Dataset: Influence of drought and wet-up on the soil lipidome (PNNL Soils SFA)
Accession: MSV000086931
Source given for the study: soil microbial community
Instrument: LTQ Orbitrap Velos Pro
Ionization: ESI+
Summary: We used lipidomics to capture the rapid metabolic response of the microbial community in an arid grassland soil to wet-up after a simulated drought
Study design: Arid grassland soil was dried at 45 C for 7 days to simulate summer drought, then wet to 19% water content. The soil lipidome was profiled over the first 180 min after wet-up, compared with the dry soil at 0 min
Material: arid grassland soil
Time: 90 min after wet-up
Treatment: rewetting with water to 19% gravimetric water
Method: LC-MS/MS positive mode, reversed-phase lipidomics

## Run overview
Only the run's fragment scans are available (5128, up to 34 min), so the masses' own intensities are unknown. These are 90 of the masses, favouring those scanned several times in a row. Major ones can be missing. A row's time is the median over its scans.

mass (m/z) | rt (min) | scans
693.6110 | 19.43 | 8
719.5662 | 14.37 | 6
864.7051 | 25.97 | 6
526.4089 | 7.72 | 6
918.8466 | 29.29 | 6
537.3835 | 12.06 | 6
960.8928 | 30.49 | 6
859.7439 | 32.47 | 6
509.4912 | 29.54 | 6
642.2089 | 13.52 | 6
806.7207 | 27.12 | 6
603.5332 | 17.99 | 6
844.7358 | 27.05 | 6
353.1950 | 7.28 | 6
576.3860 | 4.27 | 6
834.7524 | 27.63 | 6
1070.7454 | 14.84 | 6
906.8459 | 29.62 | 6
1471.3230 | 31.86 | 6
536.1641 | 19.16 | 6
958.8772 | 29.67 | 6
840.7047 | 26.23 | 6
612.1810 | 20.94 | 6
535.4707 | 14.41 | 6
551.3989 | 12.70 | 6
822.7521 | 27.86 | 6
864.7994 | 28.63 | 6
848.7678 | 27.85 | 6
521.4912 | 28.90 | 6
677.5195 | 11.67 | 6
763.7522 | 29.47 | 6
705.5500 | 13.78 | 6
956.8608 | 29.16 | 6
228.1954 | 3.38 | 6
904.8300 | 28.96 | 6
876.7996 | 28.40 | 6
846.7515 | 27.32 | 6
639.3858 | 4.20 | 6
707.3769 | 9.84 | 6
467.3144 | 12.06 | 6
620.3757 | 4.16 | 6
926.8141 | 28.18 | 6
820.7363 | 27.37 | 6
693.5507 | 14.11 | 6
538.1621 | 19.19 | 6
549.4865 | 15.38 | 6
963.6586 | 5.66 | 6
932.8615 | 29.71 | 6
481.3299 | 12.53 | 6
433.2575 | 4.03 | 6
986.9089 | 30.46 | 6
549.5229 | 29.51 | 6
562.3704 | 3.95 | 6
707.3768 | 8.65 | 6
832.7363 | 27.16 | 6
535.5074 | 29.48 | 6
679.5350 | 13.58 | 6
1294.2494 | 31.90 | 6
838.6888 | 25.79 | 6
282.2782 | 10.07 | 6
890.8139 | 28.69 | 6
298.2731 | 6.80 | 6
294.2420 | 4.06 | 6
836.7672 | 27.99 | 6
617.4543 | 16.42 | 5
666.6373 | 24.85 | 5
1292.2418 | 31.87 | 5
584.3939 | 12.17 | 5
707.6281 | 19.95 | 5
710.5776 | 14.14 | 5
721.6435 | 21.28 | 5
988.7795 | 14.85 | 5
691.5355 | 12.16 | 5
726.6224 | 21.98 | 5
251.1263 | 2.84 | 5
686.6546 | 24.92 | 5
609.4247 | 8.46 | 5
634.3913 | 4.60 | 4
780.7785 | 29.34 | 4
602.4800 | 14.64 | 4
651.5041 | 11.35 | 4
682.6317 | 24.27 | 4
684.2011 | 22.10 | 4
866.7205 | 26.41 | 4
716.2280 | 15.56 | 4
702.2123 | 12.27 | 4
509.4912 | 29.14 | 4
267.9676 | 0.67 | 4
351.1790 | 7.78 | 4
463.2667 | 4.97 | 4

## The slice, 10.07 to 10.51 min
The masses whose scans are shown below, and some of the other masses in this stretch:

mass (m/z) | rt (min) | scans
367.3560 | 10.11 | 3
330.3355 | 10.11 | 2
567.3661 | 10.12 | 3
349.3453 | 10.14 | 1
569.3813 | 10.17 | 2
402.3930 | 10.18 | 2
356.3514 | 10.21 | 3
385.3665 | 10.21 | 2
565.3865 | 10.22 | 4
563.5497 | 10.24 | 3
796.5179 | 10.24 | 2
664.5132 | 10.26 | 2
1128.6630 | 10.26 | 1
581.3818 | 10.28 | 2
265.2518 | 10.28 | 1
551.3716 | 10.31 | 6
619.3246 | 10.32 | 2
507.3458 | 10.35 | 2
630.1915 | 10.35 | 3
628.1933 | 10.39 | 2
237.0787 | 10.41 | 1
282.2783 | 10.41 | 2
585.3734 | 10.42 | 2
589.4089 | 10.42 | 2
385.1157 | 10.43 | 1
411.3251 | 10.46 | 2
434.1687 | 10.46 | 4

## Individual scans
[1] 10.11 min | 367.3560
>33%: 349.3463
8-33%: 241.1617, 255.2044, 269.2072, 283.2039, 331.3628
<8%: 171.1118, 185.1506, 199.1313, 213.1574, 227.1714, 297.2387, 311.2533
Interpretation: A weak lead: FA 24:1, C24H46O2, [M+H]+.
Peak assignments: 349.3463: C24H45O+ loss of H2O

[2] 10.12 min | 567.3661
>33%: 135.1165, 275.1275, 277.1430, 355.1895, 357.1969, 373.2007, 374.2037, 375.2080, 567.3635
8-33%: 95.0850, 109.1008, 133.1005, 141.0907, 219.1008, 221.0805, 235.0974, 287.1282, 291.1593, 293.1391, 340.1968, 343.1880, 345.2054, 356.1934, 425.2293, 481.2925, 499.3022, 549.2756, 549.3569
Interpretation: Ion C35H51O6+, likely [M+H]+ of C35H50O6; structure open.
Peak assignments: 567.3635: precursor; 549.3569: C35H49O5+ loss of H2O; 499.3022: C30H43O6+ loss of C5H8; 481.2925: C30H41O5+ loss of C5H10O; 425.2293: C26H33O5+; 373.2007: C22H29O5+; 355.1895: C22H27O4+; 345.2054: C21H29O4+; 343.1880: C21H27O4+; 291.1593: C17H23O4+; 287.1282: C17H19O4+; 277.1430: C16H21O4+; 275.1275: C16H19O4+; 221.0805: C12H13O4+; 219.1008: C13H15O3+; 141.0907: C8H13O2+; 135.1165: C10H15+; 133.1005: C10H13+; 109.1008: C8H13+; 95.0850: C7H11+

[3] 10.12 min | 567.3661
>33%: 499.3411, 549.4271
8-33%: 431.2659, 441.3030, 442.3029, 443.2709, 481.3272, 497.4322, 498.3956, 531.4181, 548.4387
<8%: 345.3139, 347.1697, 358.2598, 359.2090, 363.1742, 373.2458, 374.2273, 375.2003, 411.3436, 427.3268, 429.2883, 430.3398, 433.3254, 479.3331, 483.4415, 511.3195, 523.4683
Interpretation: Best ion formula, uncertain: C35H51O6+. This scan alone may not settle the call. Much of the strong signal is not assigned to this ion.

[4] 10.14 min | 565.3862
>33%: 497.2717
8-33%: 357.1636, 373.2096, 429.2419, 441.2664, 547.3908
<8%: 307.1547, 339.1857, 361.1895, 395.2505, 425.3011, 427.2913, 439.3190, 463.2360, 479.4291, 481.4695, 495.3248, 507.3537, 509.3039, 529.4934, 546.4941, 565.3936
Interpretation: Best ion formula, uncertain: C36H53O5+. This scan alone may not settle the call. Much of the strong signal is not assigned to this ion.

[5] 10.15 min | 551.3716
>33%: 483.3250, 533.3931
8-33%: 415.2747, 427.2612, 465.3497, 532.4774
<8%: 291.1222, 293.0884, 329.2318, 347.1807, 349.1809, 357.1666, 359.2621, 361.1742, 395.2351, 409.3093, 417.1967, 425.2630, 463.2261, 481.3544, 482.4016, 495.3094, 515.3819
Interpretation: Best ion formula, uncertain: C35H51O5+. This scan alone may not settle the call.
Peak assignments: 495.3094: C31H43O5+ loss of C4H8; 483.3250: C34H43O2+

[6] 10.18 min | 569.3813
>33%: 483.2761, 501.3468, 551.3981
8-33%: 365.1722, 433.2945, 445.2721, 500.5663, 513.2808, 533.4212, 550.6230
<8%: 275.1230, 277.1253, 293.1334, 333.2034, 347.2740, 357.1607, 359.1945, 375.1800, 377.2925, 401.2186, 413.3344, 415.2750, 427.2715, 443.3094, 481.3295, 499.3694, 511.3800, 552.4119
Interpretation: Ion formula C35H53O6+; adduct and structure open. This scan alone may not settle the call. Much of the strong signal is not assigned to this ion.

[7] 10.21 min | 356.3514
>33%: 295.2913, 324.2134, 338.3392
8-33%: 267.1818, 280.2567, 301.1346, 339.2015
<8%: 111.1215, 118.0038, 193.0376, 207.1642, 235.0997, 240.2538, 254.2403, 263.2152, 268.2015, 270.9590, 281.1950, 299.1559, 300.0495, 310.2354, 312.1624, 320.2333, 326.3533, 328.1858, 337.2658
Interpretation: Best ion formula, uncertain: C22H46NO2+.

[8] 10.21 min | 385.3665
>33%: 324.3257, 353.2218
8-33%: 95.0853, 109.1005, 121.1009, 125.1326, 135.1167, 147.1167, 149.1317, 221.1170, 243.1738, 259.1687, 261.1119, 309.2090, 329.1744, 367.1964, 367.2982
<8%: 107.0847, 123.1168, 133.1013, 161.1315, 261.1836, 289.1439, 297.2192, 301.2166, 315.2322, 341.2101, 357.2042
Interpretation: Best ion formula, uncertain: C24H49O3+. This ion alone may not settle the call.

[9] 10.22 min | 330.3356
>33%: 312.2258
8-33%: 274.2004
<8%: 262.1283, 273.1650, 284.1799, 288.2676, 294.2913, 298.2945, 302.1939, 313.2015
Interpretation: Best ion formula, uncertain: C20H44NO2+. This scan alone may not settle the call.

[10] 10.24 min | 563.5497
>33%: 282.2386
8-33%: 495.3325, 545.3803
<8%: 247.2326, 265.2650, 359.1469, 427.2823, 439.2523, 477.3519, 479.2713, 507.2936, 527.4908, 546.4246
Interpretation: Best ion formula, uncertain: C36H71N2O2+. This scan alone may not settle the call. Much of the strong signal is not assigned to this ion.

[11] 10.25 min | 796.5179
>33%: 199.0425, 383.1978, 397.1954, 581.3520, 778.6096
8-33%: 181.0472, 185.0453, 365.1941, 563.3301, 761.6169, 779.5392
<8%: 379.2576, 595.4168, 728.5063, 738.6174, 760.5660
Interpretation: Likely Trinactin, CCC1CC2CCC(O2)C(C)C(=O)OC(CC)CC2CCC(O2)C(C)C(=O)OC(CC)CC2CCC(O2)C(C)C(=O)OC(C)CC2CCC(O2)C(C)C(=O)O1 (C43H70O12, [M+NH4]+). This scan alone may not settle the call.
Peak assignments: 595.4168: C34H59O8+; 581.3520: C28H53O12+; 397.1954: C31H25+; 383.1978: C27H27O2+; 365.1941: C20H29O6+
Structure candidates for C43H70O12 [M+NH4]+, most likely first: Trinactin, CCC1CC2CCC(O2)C(C)C(=O)OC(CC)CC2CCC(O2)C(C)C(=O)OC(CC)CC2CCC(O2)C(C)C(=O)OC(C)CC2CCC(O2)C(C)C(=O)O1: 0.74; CCC1CC2CCC(O2)C(C)C(=O)OC(C)CC2CCC(O2)C(C)C(=O)OC(C(C)C)CC2CCC(O2)C(C)C(=O)OC(C)CC2CCC(O2)C(C)C(=O)O1: 0.11; something else: 0.15

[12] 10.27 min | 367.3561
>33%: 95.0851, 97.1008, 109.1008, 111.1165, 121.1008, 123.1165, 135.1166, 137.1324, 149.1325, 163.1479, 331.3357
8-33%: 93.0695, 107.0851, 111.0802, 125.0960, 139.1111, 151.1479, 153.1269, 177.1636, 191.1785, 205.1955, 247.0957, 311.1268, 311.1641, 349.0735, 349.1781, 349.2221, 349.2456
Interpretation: A weak lead: FA 24:1, C24H46O2, [M+H]+.
Peak assignments: 331.3357: C24H43+ loss of 2 H2O; 191.1785: C14H23+; 177.1636: C13H21+; 163.1479: C12H19+; 153.1269: C10H17O+; 151.1479: C11H19+; 149.1325: C11H17+; 139.1111: C9H15O+; 137.1324: C10H17+; 135.1166: C10H15+; 125.0960: C8H13O+; 123.1165: C9H15+; 121.1008: C9H13+; 111.1165: C8H15+; 111.0802: C7H11O+; 109.1008: C8H13+; 107.0851: C8H11+; 97.1008: C7H13+; 95.0851: C7H11+; 93.0695: C7H9+

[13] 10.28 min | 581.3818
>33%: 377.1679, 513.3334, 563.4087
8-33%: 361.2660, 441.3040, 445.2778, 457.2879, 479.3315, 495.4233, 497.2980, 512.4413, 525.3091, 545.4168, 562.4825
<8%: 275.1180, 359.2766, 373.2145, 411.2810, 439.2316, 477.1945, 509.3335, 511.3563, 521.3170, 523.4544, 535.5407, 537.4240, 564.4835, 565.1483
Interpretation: Best ion formula, uncertain: C36H53O6+. This scan alone may not settle the call. Much of the strong signal is not assigned to this ion.

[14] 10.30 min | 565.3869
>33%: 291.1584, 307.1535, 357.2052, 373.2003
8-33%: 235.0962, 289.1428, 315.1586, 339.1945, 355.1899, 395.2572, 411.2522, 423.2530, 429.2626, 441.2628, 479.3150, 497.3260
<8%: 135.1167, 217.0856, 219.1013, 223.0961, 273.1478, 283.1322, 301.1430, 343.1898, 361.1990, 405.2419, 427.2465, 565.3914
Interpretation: Best ion formula, uncertain: C36H53O5+.
Peak assignments: 565.3914: precursor; 497.3260: C31H45O5+ loss of C5H8; 479.3150: C31H43O4+ loss of C5H10O; 441.2628: C27H37O5+; 429.2626: C26H37O5+; 427.2465: C26H35O5+; 423.2530: C27H35O4+; 411.2522: C26H35O4+; 405.2419: C27H33O3+; 395.2572: C26H35O3+; 373.2003: C22H29O5+; 361.1990: C21H29O5+; 357.2052: C22H29O4+; 355.1899: C22H27O4+; 343.1898: C21H27O4+; 339.1945: C22H27O3+; 315.1586: C19H23O4+; 307.1535: C17H23O5+; 301.1430: C18H21O4+; 291.1584: C17H23O4+; 289.1428: C17H21O4+; 283.1322: C18H19O3+; 273.1478: C17H21O3+; 235.0962: C13H15O4+; 223.0961: C12H15O4+; 219.1013: C13H15O3+; 217.0856: C13H13O3+; 135.1167: C10H15+

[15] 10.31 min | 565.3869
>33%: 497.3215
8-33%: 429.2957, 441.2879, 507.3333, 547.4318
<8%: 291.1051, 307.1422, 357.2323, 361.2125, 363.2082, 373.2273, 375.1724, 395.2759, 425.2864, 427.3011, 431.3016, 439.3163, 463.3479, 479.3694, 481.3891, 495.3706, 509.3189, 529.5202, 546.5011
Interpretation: Best ion formula, uncertain: C36H53O5+. This scan alone may not settle the call.

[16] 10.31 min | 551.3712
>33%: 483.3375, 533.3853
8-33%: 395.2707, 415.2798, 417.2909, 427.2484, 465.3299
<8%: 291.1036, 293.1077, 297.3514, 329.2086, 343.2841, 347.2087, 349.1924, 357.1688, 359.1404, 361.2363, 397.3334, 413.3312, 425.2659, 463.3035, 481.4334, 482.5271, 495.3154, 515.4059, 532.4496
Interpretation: Best ion formula, uncertain: C35H51O5+. This scan alone may not settle the call. Much of the strong signal is not assigned to this ion.

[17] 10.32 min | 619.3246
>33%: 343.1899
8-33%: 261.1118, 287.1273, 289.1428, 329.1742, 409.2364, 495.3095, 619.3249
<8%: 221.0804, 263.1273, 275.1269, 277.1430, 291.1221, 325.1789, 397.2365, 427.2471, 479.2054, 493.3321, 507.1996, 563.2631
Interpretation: Formula candidates: C37H47O8+ 0.61. Top candidate: [M+H]+ of C37H46O8. Under C37H47O8+: fragment formulas: 563.2631 C33H39O8+, 495.3095 C31H43O5+, 409.2364 C26H33O4+, 343.1899 C21H27O4+, 329.1742 C20H25O4+, 325.1789 C21H25O3+, 289.1428 C17H21O4+, 287.1273 C17H19O4+, 277.1430 C16H21O4+, 261.1118 C15H17O4+.

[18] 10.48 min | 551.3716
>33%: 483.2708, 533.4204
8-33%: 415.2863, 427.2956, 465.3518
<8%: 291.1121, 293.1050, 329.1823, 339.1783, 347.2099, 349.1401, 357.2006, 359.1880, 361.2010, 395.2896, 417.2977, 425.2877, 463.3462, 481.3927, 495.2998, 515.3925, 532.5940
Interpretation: Best ion formula, uncertain: C35H51O5+. This scan alone may not settle the call. Much of the strong signal is not assigned to this ion.

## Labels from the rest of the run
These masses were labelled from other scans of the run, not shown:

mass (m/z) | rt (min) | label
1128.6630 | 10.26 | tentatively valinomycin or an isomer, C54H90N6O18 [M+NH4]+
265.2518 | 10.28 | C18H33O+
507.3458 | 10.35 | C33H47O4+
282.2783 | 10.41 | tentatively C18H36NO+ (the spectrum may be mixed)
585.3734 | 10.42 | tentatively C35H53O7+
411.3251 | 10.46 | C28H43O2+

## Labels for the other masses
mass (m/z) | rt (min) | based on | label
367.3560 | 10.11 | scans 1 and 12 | tentatively FA 24:1, C24H46O2 [M+H]+
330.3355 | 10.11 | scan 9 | tentatively C20H44NO2+
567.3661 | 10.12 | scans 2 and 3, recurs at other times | probably C35H50O6 [M+H]+ (perhaps background, or a peak's tail)
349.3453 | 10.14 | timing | probably [M+H-H2O]+ of the molecule that gives 367.3560 (tentatively FA 24:1)
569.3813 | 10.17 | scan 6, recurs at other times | probably C35H53O6+ (the spectrum may be mixed) (perhaps background, or a peak's tail)
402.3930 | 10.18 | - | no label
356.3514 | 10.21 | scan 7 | tentatively C22H46NO2+
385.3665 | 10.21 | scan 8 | tentatively C24H49O3+
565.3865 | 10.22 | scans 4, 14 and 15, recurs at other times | tentatively C36H53O5+ (the spectrum may be mixed) (perhaps background, or a peak's tail)
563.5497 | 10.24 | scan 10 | tentatively C36H71N2O2+ (the spectrum may be mixed)
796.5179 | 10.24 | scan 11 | likely Trinactin, C43H70O12 [M+NH4]+
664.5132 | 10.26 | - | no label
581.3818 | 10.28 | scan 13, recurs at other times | tentatively C36H53O6+ (the spectrum may be mixed) (perhaps background, or a peak's tail)
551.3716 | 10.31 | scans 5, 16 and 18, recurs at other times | tentatively C35H51O5+ (perhaps background, or a peak's tail)
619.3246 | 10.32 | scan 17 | no label
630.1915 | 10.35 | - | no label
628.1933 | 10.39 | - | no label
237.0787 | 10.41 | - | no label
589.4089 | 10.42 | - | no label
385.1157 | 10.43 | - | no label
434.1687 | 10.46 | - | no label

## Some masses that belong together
- At 10.11 min, 2 masses probably come from one molecule, tentatively FA 24:1 (C24H46O2): 367.3560 [M+H]+ and 349.3453 [M+H-H2O]+.